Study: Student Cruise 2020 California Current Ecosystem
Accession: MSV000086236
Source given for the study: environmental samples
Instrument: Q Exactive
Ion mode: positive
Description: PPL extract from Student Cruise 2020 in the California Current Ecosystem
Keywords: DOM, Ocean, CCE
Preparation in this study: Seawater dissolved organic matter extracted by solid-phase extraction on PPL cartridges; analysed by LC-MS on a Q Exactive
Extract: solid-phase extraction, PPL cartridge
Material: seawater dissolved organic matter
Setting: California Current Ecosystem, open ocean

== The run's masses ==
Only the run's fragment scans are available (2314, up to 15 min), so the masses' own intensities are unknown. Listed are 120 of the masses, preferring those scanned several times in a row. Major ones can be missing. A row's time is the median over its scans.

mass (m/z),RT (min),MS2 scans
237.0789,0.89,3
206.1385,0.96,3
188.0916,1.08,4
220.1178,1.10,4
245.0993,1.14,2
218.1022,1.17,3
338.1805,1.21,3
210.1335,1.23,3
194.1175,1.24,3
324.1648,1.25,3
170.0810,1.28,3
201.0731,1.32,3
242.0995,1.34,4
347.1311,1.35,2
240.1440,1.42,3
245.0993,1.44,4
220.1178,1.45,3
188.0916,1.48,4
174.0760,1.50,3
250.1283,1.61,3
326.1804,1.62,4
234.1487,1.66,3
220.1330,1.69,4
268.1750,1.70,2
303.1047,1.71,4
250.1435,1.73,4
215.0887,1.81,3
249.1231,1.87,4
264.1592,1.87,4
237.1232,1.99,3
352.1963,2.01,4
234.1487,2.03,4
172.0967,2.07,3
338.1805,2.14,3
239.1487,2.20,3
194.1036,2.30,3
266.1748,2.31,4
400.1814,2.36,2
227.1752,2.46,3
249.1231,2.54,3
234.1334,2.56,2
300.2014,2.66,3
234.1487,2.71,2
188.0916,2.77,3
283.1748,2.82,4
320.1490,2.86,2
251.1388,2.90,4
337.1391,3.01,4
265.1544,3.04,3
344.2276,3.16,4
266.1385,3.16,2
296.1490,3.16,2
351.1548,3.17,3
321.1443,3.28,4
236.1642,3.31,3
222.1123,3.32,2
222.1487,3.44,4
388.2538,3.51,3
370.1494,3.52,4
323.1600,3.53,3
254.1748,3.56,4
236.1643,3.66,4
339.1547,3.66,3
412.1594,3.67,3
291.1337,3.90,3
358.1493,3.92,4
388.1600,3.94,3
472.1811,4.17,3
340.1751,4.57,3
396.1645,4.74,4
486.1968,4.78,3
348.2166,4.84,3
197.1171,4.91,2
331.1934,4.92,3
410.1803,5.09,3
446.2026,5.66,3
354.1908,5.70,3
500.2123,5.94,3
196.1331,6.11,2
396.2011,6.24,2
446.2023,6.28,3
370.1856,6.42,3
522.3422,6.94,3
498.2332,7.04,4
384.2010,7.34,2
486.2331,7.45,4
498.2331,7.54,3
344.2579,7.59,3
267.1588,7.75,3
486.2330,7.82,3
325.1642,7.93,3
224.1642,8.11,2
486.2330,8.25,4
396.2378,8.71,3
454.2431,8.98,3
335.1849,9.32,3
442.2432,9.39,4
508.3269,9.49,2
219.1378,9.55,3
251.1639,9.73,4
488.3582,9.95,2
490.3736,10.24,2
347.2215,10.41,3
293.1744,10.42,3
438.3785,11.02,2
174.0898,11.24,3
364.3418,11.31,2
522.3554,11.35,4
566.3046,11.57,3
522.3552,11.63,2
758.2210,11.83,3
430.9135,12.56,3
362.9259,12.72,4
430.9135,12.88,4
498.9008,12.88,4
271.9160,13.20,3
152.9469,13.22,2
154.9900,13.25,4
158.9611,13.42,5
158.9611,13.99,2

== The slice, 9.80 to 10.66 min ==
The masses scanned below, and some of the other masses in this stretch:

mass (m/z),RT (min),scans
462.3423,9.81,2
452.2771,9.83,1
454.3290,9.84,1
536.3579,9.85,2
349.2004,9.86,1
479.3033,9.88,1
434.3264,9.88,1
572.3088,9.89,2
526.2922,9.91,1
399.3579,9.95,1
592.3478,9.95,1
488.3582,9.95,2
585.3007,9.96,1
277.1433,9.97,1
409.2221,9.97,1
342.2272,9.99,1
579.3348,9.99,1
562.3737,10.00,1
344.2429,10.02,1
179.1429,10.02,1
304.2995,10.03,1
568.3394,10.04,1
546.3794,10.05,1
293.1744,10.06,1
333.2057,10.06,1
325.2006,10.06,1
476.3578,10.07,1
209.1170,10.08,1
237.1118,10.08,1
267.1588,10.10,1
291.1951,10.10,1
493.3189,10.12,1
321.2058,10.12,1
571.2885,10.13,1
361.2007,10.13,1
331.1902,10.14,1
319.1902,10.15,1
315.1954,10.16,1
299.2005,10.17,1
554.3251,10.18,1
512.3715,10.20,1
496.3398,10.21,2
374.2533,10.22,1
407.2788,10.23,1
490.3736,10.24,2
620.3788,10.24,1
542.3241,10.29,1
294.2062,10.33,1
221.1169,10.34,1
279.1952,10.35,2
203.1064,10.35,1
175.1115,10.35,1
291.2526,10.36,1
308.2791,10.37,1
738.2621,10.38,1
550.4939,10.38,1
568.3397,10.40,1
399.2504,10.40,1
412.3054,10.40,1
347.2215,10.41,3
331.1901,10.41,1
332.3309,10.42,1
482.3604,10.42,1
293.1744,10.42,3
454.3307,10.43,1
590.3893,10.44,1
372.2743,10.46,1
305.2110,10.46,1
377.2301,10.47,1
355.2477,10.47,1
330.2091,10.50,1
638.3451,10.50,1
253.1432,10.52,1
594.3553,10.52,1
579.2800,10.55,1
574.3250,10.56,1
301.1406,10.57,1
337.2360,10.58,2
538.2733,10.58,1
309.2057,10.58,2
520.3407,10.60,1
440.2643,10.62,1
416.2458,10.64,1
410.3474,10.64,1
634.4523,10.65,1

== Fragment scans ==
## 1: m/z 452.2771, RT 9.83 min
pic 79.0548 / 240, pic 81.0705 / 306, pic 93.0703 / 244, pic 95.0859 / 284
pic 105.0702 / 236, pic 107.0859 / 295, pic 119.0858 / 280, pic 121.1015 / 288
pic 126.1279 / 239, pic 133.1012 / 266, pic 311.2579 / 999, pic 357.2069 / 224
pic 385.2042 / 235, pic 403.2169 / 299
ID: Lipid: LPE 16:1 (C21H42NO7P, [M+H]+).
Assigned peaks: 79.0548: C6H7+ | 81.0705: C6H9+ | 93.0703: C7H9+ | 95.0859: C7H11+ | 105.0702: C8H9+ | 107.0859: C8H11+ | 119.0858: C9H11+ | 121.1015: C9H13+ | 126.1279: C8H16N+ | 133.1012: C10H13+ | 311.2579: C19H35O3+ (loss of C2H8NO4P) | 357.2069: C18H32NO4P+•

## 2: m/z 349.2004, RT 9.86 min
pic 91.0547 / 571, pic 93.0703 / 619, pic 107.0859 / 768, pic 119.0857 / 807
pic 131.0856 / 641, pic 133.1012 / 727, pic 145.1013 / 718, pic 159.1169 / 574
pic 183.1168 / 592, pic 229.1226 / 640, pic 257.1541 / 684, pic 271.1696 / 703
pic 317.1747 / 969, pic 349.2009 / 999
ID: Ion C20H29O5+, likely [M+H]+ of C20H28O5; structure open.
Assigned peaks: 91.0547: C7H7+ | 93.0703: C7H9+ | 107.0859: C8H11+ | 119.0857: C9H11+ | 131.0856: C10H11+ | 133.1012: C10H13+ | 145.1013: C11H13+ | 159.1169: C12H15+ (loss of C8H14O5) | 183.1168: C14H15+ (loss of C6H14O5) | 229.1226: C15H17O2+ (loss of C5H12O3) | 257.1541: C17H21O2+ (loss of C3H8O3) | 271.1696: C18H23O2+ (loss of C2H6O3) | 317.1747: C19H25O4+ (loss of CH4O) | 349.2009: C20H29O5+ (precursor)

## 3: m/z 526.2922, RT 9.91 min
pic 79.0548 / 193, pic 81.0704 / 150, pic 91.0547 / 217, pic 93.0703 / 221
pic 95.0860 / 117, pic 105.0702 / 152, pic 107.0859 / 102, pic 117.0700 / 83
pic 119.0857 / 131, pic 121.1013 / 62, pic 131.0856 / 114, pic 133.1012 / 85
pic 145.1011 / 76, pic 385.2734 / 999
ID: Fragments are those of a lysophosphatidylethanolamine. Mass fits LPE 22:6, C27H44NO7P, as [M+H]+.
Assigned peaks: 79.0548: C6H7+ | 81.0704: C6H9+ | 91.0547: C7H7+ | 93.0703: C7H9+ | 95.0860: C7H11+ | 105.0702: C8H9+ | 107.0859: C8H11+ | 117.0700: C9H9+ | 119.0857: C9H11+ | 121.1013: C9H13+ | 131.0856: C10H11+ | 133.1012: C10H13+ | 145.1011: C11H13+

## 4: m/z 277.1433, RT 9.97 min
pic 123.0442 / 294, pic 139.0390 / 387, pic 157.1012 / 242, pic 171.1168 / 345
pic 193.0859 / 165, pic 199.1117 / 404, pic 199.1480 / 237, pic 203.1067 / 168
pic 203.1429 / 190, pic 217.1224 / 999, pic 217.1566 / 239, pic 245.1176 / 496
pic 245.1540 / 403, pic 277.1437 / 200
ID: The ion is C16H21O4+.
Assigned peaks: 123.0442: C7H7O2+ (loss of C9H14O2) | 139.0390: C7H7O3+ (loss of C9H14O) | 157.1012: C12H13+ (loss of C4H8O4) | 171.1168: C13H15+ (loss of C3H6O4) | 193.0859: C11H13O3+ (loss of C5H8O) | 199.1117: C14H15O+ (loss of C2H6O3) | 199.1480: C15H19+ (loss of CH2O4) | 203.1067: C13H15O2+ (loss of C3H6O2) | 203.1429: C14H19O+ (loss of C2H2O3) | 217.1224: C14H17O2+ (loss of C2H4O2) | 245.1176: C15H17O3+ (loss of CH4O) | 277.1437: C16H21O4+ (precursor)

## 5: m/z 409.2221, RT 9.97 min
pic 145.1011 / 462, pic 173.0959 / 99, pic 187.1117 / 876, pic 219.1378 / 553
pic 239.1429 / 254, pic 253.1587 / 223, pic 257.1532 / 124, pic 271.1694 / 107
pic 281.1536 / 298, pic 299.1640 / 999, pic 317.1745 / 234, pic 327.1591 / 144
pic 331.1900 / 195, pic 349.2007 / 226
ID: Ion C22H33O7+, likely [M+H]+ of C22H32O7; structure open.
Assigned peaks: 145.1011: C11H13+ | 173.0959: C12H13O+ | 187.1117: C13H15O+ | 219.1378: C14H19O2+ (loss of C8H14O5) | 257.1532: C17H21O2+ (loss of C5H12O5) | 271.1694: C18H23O2+ (loss of C4H10O5) | 281.1536: C19H21O2+ | 299.1640: C19H23O3+ | 317.1745: C19H25O4+ (loss of C3H8O3) | 327.1591: C20H23O4+

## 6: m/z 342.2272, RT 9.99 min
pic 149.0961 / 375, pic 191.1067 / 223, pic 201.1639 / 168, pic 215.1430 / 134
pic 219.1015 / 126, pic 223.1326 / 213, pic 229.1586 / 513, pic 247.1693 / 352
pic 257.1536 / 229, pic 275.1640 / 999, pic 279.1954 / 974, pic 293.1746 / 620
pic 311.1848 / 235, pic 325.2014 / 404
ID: Ion C18H32NO5+, likely [M+NH4]+ of C18H28O5; structure open.
Assigned peaks: 149.0961: C10H13O+ (loss of C8H19NO4) | 201.1639: C15H21+ | 215.1430: C15H19O+ | 223.1326: C13H19O3+ (loss of C5H13NO2) | 229.1586: C16H21O+ | 247.1693: C16H23O2+ | 257.1536: C17H21O2+ | 275.1640: C17H23O3+ | 279.1954: C17H27O3+ (loss of CH5NO2) | 293.1746: C17H25O4+ | 325.2014: C18H29O5+ (loss of NH3)

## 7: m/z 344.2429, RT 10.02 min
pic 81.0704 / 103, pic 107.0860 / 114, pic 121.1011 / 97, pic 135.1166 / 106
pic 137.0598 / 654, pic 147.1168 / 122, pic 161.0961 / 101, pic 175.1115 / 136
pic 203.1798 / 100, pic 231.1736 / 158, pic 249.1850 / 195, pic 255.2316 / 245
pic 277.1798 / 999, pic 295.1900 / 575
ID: Ion C18H34NO5+, likely [M+NH4]+ of C18H30O5; structure open.
Assigned peaks: 81.0704: C6H9+ | 107.0860: C8H11+ | 121.1011: C9H13+ | 135.1166: C10H15+ | 137.0598: C8H9O2+ | 147.1168: C11H15+ | 161.0961: C11H13O+ | 175.1115: C12H15O+ | 203.1798: C15H23+ | 249.1850: C16H25O2+ | 255.2316: C16H31O2+ (loss of C2H3NO3) | 277.1798: C17H25O3+
Possible structures for C18H30O5 [M+NH4]+ (probability): 11-(2-methoxy-3,4-dimethyl-5-oxofuran-2-yl)undecanoic acid, COC1(CCCCCCCCCCC(=O)O)OC(=O)C(C)=C1C 21% | COC(=O)CCCCCCCCCCC1(O)OC(=O)C(C)=C1C 5% | methyl 13-oxo-13-(2-oxooxolan-3-yl)tridecanoate, COC(=O)CCCCCCCCCCCC(=O)C1CCOC1=O 4% | none of these 70%

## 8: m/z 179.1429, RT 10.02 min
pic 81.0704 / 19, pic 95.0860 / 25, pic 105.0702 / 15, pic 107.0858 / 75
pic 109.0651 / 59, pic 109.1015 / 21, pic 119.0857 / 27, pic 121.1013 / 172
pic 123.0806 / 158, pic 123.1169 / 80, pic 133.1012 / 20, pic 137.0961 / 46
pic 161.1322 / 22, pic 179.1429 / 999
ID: Ion C12H19O+, likely [M+H]+ of C12H18O; structure open.
Assigned peaks: 81.0704: C6H9+ (loss of C6H10O) | 95.0860: C7H11+ (loss of C5H8O) | 105.0702: C8H9+ (loss of C4H10O) | 107.0858: C8H11+ (loss of C4H8O) | 109.0651: C7H9O+ (loss of C5H10) | 109.1015: C8H13+ (loss of C4H6O) | 119.0857: C9H11+ (loss of C3H8O) | 121.1013: C9H13+ (loss of C3H6O) | 123.0806: C8H11O+ (loss of C4H8) | 123.1169: C9H15+ (loss of C3H4O) | 133.1012: C10H13+ (loss of C2H6O) | 137.0961: C9H13O+ (loss of C3H6) | 161.1322: C12H17+ (loss of H2O) | 179.1429: C12H19O+ (precursor)

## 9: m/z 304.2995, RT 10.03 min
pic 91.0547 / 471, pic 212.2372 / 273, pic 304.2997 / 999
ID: Benzododecinium, CCCCCCCCCCCC[N+](C)(C)Cc1ccccc1 or a close isomer (C21H38N, [M]+). Likely class: Benzene and substituted derivatives.
Assigned peaks: 91.0547: C7H7+ | 212.2372: C14H30N+ (loss of C7H8) | 304.2997: C21H38N+ (precursor)

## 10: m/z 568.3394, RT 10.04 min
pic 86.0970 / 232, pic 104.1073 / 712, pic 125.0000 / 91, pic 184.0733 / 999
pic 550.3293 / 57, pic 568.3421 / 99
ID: Level 3: LPC 22:6 | C30H50NO7P | [M+H]+.
Assigned peaks: 86.0970: C5H12N+ | 104.1073: C5H14NO+ | 125.0000: C2H6O4P+ | 184.0733: C5H15NO4P+ | 550.3293: C30H49NO6P+ (loss of H2O) | 568.3421: C30H51NO7P+ (precursor)

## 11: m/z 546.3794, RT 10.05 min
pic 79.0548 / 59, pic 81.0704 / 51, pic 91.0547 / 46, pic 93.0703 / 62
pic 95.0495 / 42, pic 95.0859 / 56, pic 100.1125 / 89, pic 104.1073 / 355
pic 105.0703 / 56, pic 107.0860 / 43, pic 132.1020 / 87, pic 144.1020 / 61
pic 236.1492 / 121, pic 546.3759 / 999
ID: Lipid: LDGTS 22:6 (C32H51NO6, [M+H]+). Double-bond position and branching are not determined.
Assigned peaks: 79.0548: C6H7+ | 81.0704: C6H9+ | 91.0547: C7H7+ | 93.0703: C7H9+ | 95.0495: C6H7O+ | 95.0859: C7H11+ | 100.1125: C6H14N+ | 105.0703: C8H9+ | 107.0860: C8H11+ | 132.1020: C6H14NO2+ | 144.1020: C7H14NO2+ | 236.1492: C10H22NO5+ | 546.3759: C32H52NO6+ (precursor)

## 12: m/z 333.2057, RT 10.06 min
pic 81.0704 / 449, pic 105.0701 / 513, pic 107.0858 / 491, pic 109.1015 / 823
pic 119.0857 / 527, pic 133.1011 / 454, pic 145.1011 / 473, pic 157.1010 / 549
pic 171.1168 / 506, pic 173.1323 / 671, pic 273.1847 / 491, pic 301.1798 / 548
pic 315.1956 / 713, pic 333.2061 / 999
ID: The ion is C20H29O4+.
Assigned peaks: 81.0704: C6H9+ | 105.0701: C8H9+ | 107.0858: C8H11+ | 109.1015: C8H13+ | 119.0857: C9H11+ | 133.1011: C10H13+ | 145.1011: C11H13+ (loss of C9H16O4) | 157.1010: C12H13+ (loss of C8H16O4) | 171.1168: C13H15+ (loss of C7H14O4) | 173.1323: C13H17+ (loss of C7H12O4) | 273.1847: C18H25O2+ (loss of C2H4O2) | 301.1798: C19H25O3+ (loss of CH4O) | 315.1956: C20H27O3+ (loss of H2O) | 333.2061: C20H29O4+ (precursor)

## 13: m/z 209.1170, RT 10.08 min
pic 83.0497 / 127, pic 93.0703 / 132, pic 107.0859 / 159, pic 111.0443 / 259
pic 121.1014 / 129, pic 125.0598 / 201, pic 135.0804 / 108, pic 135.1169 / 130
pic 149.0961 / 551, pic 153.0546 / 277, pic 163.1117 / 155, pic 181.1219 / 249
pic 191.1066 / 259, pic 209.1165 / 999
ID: The ion is C12H17O3+.
Assigned peaks: 83.0497: C5H7O+ (loss of C7H10O2) | 93.0703: C7H9+ (loss of C5H8O3) | 107.0859: C8H11+ (loss of C4H6O3) | 111.0443: C6H7O2+ (loss of C6H10O) | 121.1014: C9H13+ (loss of C3H4O3) | 125.0598: C7H9O2+ (loss of C5H8O) | 135.0804: C9H11O+ (loss of C3H6O2) | 135.1169: C10H15+ (loss of C2H2O3) | 149.0961: C10H13O+ (loss of C2H4O2) | 153.0546: C8H9O3+ (loss of C4H8) | 163.1117: C11H15O+ (loss of CH2O2) | 181.1219: C11H17O2+ (loss of CO) | 191.1066: C12H15O2+ (loss of H2O) | 209.1165: C12H17O3+ (precursor)

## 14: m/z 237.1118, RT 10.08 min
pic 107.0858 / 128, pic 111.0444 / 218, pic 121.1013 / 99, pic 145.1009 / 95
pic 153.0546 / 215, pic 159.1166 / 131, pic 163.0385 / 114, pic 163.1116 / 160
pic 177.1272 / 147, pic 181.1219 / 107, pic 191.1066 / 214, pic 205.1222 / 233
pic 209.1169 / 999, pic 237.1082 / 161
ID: The ion is C13H17O4+.
Assigned peaks: 107.0858: C8H11+ (loss of C5H6O4) | 111.0444: C6H7O2+ (loss of C7H10O2) | 121.1013: C9H13+ (loss of C4H4O4) | 145.1009: C11H13+ (loss of C2H4O4) | 153.0546: C8H9O3+ (loss of C5H8O) | 159.1166: C12H15+ (loss of CH2O4) | 163.0385: C9H7O3+ (loss of C4H10O) | 163.1116: C11H15O+ (loss of C2H2O3) | 181.1219: C11H17O2+ (loss of C2O2) | 191.1066: C12H15O2+ (loss of CH2O2) | 209.1169: C12H17O3+ (loss of CO)
Possible structures for C13H16O4 [M+H]+ (probability): CC1(C)CC(=O)C2=C(C1)OC1OC(=O)CC21C 9% | CC1(C)CC(=O)C2=C(C1)OC1(CCC(=O)O1)C2 6% | none of these 85%

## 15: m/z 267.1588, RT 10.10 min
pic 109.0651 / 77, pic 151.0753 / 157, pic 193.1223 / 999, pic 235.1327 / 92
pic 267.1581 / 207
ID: Ion C15H23O4+, likely [M+H]+ of C15H22O4; structure open.
Assigned peaks: 109.0651: C7H9O+ (loss of C8H14O3) | 151.0753: C9H11O2+ (loss of C6H12O2) | 193.1223: C12H17O2+ (loss of C3H6O2) | 235.1327: C14H19O3+ (loss of CH4O) | 267.1581: C15H23O4+ (precursor)

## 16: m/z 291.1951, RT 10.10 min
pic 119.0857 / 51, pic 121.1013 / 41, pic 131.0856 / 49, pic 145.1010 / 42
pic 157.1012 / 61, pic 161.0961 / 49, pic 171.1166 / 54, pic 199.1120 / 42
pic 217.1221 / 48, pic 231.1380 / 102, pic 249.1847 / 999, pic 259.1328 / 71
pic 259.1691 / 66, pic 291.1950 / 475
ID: The ion is C18H27O3+.
Assigned peaks: 119.0857: C9H11+ (loss of C9H16O3) | 121.1013: C9H13+ (loss of C9H14O3) | 131.0856: C10H11+ (loss of C8H16O3) | 145.1010: C11H13+ (loss of C7H14O3) | 157.1012: C12H13+ (loss of C6H14O3) | 161.0961: C11H13O+ (loss of C7H14O2) | 171.1166: C13H15+ (loss of C5H12O3) | 217.1221: C14H17O2+ (loss of C4H10O) | 231.1380: C15H19O2+ (loss of C3H8O) | 249.1847: C16H25O2+ (loss of C2H2O) | 259.1691: C17H23O2+ (loss of CH4O) | 291.1950: C18H27O3+ (precursor)

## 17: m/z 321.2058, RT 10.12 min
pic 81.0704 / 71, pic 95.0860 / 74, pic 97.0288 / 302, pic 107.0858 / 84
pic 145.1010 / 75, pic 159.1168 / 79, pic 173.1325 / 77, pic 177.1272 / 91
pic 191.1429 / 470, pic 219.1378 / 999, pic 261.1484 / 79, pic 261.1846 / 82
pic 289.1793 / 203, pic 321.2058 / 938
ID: The ion is C19H29O4+.
Assigned peaks: 81.0704: C6H9+ | 95.0860: C7H11+ | 97.0288: C5H5O2+ | 107.0858: C8H11+ | 145.1010: C11H13+ (loss of C8H16O4) | 159.1168: C12H15+ (loss of C7H14O4) | 173.1325: C13H17+ (loss of C6H12O4) | 177.1272: C12H17O+ (loss of C7H12O3) | 191.1429: C13H19O+ (loss of C6H10O3) | 219.1378: C14H19O2+ (loss of C5H10O2) | 261.1484: C16H21O3+ (loss of C3H8O) | 261.1846: C17H25O2+ (loss of C2H4O2) | 321.2058: C19H29O4+ (precursor)

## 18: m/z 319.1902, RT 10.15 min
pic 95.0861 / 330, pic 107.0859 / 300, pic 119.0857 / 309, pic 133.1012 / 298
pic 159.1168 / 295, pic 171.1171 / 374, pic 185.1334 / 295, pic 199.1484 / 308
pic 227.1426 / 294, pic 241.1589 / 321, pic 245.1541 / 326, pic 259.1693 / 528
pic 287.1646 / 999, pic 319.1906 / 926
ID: The ion is C19H27O4+.
Assigned peaks: 95.0861: C7H11+ | 107.0859: C8H11+ | 119.0857: C9H11+ | 133.1012: C10H13+ (loss of C9H14O4) | 159.1168: C12H15+ (loss of C7H12O4) | 171.1171: C13H15+ (loss of C6H12O4) | 185.1334: C14H17+ (loss of C5H10O4) | 199.1484: C15H19+ (loss of C4H8O4) | 241.1589: C17H21O+ (loss of C2H6O3) | 245.1541: C16H21O2+ (loss of C3H6O2) | 259.1693: C17H23O2+ (loss of C2H4O2) | 287.1646: C18H23O3+ (loss of CH4O) | 319.1906: C19H27O4+ (precursor)

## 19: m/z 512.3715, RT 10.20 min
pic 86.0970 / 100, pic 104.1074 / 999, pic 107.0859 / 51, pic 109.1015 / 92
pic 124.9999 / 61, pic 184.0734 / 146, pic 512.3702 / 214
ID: The ion is C25H55NO7P+.
Assigned peaks: 86.0970: C5H12N+ | 104.1074: C5H14NO+ | 107.0859: C8H11+ | 109.1015: C8H13+ | 124.9999: C2H6O4P+ | 184.0734: C5H15NO4P+ | 512.3702: C25H55NO7P+ (precursor)

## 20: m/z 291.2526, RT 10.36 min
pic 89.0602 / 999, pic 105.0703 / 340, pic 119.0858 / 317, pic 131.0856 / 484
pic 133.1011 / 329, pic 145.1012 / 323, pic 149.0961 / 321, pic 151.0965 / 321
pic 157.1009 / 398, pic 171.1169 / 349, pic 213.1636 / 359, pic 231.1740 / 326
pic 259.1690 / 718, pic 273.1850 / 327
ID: [M+H]+ of C16H34O4; a weak lead is 2-[2-(2-decoxyethoxy)ethoxy]ethanol, CCCCCCCCCCOCCOCCOCCO or something close to it.

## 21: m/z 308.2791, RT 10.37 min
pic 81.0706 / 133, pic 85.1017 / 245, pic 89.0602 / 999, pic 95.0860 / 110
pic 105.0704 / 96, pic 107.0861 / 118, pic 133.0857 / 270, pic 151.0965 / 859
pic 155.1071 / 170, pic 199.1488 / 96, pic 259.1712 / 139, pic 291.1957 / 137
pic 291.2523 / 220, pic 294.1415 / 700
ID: Appears at about the same time as scan 20, and together they fit one molecule, C16H34O4, as [M+H]+ there and [M+NH4]+ here. The ion is then C16H38NO4+.
Assigned peaks: 81.0706: C6H9+ | 85.1017: C6H13+ | 95.0860: C7H11+ | 105.0704: C8H9+ | 107.0861: C8H11+ | 151.0965: C6H15O4+ (loss of C10H23N) | 155.1071: C9H15O2+

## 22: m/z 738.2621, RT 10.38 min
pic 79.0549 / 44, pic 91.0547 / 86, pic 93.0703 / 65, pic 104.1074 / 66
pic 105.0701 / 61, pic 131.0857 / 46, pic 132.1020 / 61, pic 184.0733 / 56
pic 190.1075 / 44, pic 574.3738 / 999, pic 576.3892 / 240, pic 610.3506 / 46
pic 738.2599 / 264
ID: Small ions: 132.1020 C6H14NO2+, 105.0701 C8H9+, 104.1074 C5H14NO+, 93.0703 C7H9+, 91.0547 C7H7+.

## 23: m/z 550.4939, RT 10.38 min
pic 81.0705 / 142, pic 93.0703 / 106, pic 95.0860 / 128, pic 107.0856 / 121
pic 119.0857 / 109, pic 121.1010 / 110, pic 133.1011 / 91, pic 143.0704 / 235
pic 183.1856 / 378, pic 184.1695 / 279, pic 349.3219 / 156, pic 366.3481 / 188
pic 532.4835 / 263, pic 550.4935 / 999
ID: Ion C33H64N3O3+, likely [M+H]+ of C33H63N3O3; structure open.
Assigned peaks: 81.0705: C6H9+ | 93.0703: C7H9+ | 95.0860: C7H11+ | 107.0856: C8H11+ | 119.0857: C9H11+ | 121.1010: C9H13+ | 133.1011: C10H13+ | 143.0704: C7H11O3+ | 183.1856: C11H23N2+ | 184.1695: C11H22NO+ | 349.3219: C22H41N2O+ | 366.3481: C22H44N3O+ (loss of C11H20O2) | 532.4835: C33H62N3O2+ (loss of H2O) | 550.4935: C33H64N3O3+ (precursor)

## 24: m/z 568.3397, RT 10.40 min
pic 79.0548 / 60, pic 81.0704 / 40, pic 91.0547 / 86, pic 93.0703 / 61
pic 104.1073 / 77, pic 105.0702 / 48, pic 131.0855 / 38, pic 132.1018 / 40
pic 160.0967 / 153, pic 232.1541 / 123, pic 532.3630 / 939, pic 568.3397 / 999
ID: Small ions: 105.0702 C8H9+, 104.1073 C5H14NO+, 93.0703 C7H9+, 91.0547 C7H7+, 79.0548 C6H7+.

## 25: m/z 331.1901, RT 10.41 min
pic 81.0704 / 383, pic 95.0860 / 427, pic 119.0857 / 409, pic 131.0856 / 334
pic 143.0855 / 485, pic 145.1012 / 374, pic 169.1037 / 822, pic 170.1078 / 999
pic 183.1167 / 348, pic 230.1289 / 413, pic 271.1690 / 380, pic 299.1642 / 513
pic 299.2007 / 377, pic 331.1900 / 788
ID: The ion is C20H27O4+.
Assigned peaks: 81.0704: C6H9+ | 95.0860: C7H11+ | 119.0857: C9H11+ | 131.0856: C10H11+ | 143.0855: C11H11+ (loss of C9H16O4) | 145.1012: C11H13+ (loss of C9H14O4) | 183.1167: C14H15+ (loss of C6H12O4) | 271.1690: C18H23O2+ (loss of C2H4O2) | 299.1642: C19H23O3+ (loss of CH4O) | 331.1900: C20H27O4+ (precursor)

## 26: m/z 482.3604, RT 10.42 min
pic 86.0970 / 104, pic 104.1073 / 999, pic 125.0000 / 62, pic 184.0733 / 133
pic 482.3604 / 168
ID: Likely the lipid LPC O-16:0 (C24H52NO6P, [M+H]+).
Assigned peaks: 86.0970: C5H12N+ | 104.1073: C5H14NO+ | 125.0000: C2H6O4P+ | 184.0733: C5H15NO4P+ | 482.3604: C24H53NO6P+ (precursor)

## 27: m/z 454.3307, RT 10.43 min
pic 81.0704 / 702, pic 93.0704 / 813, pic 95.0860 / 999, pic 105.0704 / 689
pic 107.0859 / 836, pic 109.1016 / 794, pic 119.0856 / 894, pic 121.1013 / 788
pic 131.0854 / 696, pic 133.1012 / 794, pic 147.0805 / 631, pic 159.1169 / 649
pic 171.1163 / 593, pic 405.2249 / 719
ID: Ion C29H44NO3+, likely [M+NH4]+ of C29H40O3; structure open.
Assigned peaks: 81.0704: C6H9+ | 93.0704: C7H9+ | 95.0860: C7H11+ | 105.0704: C8H9+ | 107.0859: C8H11+ | 109.1016: C8H13+ | 119.0856: C9H11+ | 121.1013: C9H13+ | 131.0854: C10H11+ | 133.1012: C10H13+ | 147.0805: C10H11O+ | 159.1169: C12H15+ | 171.1163: C13H15+

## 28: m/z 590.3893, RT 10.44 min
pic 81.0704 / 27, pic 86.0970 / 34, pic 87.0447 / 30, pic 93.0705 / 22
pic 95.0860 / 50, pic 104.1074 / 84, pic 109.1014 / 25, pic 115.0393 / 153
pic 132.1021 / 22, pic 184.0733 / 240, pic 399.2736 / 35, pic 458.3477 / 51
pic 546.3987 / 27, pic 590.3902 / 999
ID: Neutral losses: C5H8O4 to 458.3477. Small ions: 132.1021 C6H14NO2+, 115.0393 C5H7O3+, 109.1014 C8H13+, 104.1074 C5H14NO+, 95.0860 C7H11+, 93.0705 C7H9+, 87.0447 C4H7O2+, 86.0970 C5H12N+, 81.0704 C6H9+.

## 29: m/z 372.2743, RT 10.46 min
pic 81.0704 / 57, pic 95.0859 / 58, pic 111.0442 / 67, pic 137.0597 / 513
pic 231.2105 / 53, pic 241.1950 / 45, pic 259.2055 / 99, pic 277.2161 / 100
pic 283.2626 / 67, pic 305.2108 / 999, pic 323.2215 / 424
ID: Ion C20H38NO5+, likely [M+NH4]+ of C20H34O5; structure open.
Assigned peaks: 81.0704: C6H9+ | 95.0859: C7H11+ | 111.0442: C6H7O2+ | 137.0597: C8H9O2+ | 231.2105: C17H27+ | 241.1950: C18H25+ | 259.2055: C18H27O+ | 277.2161: C18H29O2+ | 323.2215: C19H31O4+
Possible structures for C20H34O5 [M+NH4]+ (probability): COC(=O)CCCCCCCCCCCCC1(O)OC(=O)C(C)=C1C 8% | COC1(CCCCCCCCCCCCC(=O)O)OC(=O)C(C)=C1C (in silico) 7% | none of these 85%

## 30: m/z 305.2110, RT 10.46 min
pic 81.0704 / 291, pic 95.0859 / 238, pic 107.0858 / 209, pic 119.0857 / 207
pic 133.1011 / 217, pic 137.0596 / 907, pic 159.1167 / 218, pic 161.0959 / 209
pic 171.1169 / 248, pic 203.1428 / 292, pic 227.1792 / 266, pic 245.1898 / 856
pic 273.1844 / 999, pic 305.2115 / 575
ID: The ion is C19H29O3+.
Assigned peaks: 81.0704: C6H9+ | 95.0859: C7H11+ | 107.0858: C8H11+ (loss of C11H18O3) | 119.0857: C9H11+ (loss of C10H18O3) | 133.1011: C10H13+ (loss of C9H16O3) | 137.0596: C8H9O2+ (loss of C11H20O) | 159.1167: C12H15+ (loss of C7H14O3) | 161.0959: C11H13O+ (loss of C8H16O2) | 171.1169: C13H15+ (loss of C6H14O3) | 203.1428: C14H19O+ (loss of C5H10O2) | 227.1792: C17H23+ (loss of C2H6O3) | 245.1898: C17H25O+ (loss of C2H4O2) | 305.2115: C19H29O3+ (precursor)

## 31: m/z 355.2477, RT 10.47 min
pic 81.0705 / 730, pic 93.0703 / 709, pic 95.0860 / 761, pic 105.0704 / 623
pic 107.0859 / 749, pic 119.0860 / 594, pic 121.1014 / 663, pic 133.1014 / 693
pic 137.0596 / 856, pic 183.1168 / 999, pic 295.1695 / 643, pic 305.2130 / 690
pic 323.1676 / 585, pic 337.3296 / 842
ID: [M+H]+ of C20H34O5, probably CC1CCC2(CO)C(C(=O)O)=CCCC2C1(C)CCC(CO)CCO.
Assigned peaks: 81.0705: C6H9+ | 93.0703: C7H9+ | 95.0860: C7H11+ | 105.0704: C8H9+ | 107.0859: C8H11+ | 119.0860: C9H11+ | 121.1014: C9H13+ | 133.1014: C10H13+ | 137.0596: C8H9O2+ | 183.1168: C14H15+
Possible structures for C20H34O5 [M+H]+ (probability): CC1CCC2(CO)C(C(=O)O)=CCCC2C1(C)CCC(CO)CCO 75% | C=C1CC2OC(C3C(C(C)C)CC(O)C(C)(O)C23)C(C)(O)CCC1O 8% | none of these 17%

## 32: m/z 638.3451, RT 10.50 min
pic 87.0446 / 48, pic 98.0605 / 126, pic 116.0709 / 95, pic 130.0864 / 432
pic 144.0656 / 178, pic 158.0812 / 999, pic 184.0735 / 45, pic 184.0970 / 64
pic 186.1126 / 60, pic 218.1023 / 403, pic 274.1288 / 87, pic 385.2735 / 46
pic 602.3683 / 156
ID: Small ions: 158.0812 C7H12NO3+, 144.0656 C6H10NO3+, 130.0864 C6H12NO2+, 116.0709 C5H10NO2+, 98.0605 C5H8NO+. Tentative formulas, best first: C33H53NO9P+, score 0.43.

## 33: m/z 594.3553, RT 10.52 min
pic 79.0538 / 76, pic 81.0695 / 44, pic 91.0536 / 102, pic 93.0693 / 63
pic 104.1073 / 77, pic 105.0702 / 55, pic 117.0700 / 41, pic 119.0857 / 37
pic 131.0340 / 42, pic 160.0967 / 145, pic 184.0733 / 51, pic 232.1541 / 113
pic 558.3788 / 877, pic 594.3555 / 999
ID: Small ions: 105.0702 C8H9+, 104.1073 C5H14NO+.

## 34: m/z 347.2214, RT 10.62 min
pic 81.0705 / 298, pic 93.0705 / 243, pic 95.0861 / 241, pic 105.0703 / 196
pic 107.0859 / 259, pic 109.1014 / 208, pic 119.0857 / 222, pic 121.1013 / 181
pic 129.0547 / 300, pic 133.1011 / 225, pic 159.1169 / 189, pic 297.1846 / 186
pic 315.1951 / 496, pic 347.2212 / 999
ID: The ion is C21H31O4+.
Assigned peaks: 81.0705: C6H9+ | 93.0705: C7H9+ | 95.0861: C7H11+ | 105.0703: C8H9+ | 107.0859: C8H11+ | 109.1014: C8H13+ | 119.0857: C9H11+ | 121.1013: C9H13+ | 129.0547: C6H9O3+ | 133.1011: C10H13+ | 159.1169: C12H15+ (loss of C9H16O4) | 347.2212: C21H31O4+ (precursor)

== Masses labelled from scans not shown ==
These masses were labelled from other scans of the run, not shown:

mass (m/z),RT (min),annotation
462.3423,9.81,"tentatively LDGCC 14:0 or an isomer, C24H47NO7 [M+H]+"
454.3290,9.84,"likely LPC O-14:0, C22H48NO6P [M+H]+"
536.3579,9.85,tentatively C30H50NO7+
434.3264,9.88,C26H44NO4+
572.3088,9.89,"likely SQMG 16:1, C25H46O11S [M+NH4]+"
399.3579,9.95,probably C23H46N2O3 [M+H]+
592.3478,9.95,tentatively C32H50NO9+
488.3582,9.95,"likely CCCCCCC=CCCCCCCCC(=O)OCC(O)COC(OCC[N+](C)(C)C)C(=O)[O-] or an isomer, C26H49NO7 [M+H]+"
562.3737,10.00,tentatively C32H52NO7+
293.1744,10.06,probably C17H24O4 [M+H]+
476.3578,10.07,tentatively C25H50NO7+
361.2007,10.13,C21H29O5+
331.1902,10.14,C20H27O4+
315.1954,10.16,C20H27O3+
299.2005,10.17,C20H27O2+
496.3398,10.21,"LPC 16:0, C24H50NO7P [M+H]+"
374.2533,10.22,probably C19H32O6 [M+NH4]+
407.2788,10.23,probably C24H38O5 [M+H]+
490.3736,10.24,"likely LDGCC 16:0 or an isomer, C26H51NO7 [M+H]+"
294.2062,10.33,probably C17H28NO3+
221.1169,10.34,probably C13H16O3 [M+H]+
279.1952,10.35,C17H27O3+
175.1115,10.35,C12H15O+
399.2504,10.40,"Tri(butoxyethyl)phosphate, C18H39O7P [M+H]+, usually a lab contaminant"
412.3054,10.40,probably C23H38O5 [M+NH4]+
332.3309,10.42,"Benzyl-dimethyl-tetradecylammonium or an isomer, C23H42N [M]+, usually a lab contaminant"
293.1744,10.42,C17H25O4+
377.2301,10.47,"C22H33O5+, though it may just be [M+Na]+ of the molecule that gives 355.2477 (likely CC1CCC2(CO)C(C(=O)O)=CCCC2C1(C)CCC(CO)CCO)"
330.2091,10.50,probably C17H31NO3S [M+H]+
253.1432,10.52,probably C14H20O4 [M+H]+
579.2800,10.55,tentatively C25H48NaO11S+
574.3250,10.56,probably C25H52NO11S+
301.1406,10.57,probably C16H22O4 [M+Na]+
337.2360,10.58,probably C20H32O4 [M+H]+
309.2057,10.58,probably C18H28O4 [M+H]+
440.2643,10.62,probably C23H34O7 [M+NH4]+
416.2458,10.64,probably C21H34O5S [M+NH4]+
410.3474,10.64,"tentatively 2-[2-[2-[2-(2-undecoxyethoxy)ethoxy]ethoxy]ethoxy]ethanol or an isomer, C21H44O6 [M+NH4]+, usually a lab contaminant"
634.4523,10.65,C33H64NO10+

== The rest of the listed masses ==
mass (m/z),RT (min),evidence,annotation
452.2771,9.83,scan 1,"LPE 16:1, C21H42NO7P [M+H]+"
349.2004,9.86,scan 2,probably C20H28O5 [M+H]+
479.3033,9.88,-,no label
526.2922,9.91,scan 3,"LPE 22:6, C27H44NO7P [M+H]+"
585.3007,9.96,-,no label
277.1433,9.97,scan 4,C16H21O4+
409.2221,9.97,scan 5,probably C22H32O7 [M+H]+
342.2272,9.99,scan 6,probably C18H28O5 [M+NH4]+
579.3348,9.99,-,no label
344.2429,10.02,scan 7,probably C18H30O5 [M+NH4]+
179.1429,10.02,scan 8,probably C12H18O [M+H]+
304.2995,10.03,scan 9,"Benzododecinium or an isomer, C21H38N [M]+, usually a lab contaminant"
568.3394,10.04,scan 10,"LPC 22:6, C30H50NO7P [M+H]+"
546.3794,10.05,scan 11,"LDGTS 22:6, C32H51NO6 [M+H]+"
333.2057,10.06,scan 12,C20H29O4+
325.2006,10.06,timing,probably [M+H]+ of the molecule that gives 342.2272 (C18H28O5)
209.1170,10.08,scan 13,C12H17O3+
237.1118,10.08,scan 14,C13H17O4+
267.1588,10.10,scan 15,probably C15H22O4 [M+H]+
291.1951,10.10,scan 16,C18H27O3+
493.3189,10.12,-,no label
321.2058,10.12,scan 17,C19H29O4+
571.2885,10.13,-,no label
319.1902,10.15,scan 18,C19H27O4+
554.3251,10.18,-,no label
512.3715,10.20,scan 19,C25H55NO7P+
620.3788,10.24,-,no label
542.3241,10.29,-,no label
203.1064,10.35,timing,probably [M+H-H2O]+ of the molecule that gives 221.1169 (C13H16O3)
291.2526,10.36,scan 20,"tentatively 2-[2-(2-decoxyethoxy)ethoxy]ethanol or an isomer, C16H34O4 [M+H]+, usually a lab contaminant"
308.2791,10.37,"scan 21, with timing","probably [M+NH4]+ of the molecule that gives 291.2526 (tentatively 2-[2-(2-decoxyethoxy)ethoxy]ethanol or an isomer), usually a lab contaminant"
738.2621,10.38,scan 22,no label
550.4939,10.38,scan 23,probably C33H63N3O3 [M+H]+
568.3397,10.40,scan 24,no label
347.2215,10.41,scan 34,C21H31O4+
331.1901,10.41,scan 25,C20H27O4+
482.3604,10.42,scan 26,"likely LPC O-16:0, C24H52NO6P [M+H]+"
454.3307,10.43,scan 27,probably C29H40O3 [M+NH4]+
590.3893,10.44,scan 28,no label
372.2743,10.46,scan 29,probably C20H34O5 [M+NH4]+
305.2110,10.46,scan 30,C19H29O3+
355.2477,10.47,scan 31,"likely CC1CCC2(CO)C(C(=O)O)=CCCC2C1(C)CCC(CO)CCO, C20H34O5 [M+H]+"
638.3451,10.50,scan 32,no label
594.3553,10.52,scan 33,no label
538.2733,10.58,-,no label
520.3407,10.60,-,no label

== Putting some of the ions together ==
- At 9.99 min, 2 masses probably come from one molecule, C18H28O5: 342.2272 [M+NH4]+ and 325.2006 [M+H]+.
- At 10.34 min, 2 masses probably come from one molecule, C13H16O3: 221.1169 [M+H]+ and 203.1064 [M+H-H2O]+.
- At 10.36 min, 2 masses probably come from one molecule, tentatively 2-[2-(2-decoxyethoxy)ethoxy]ethanol or an isomer (C16H34O4), usually a lab contaminant: 291.2526 [M+H]+ and 308.2791 [M+NH4]+.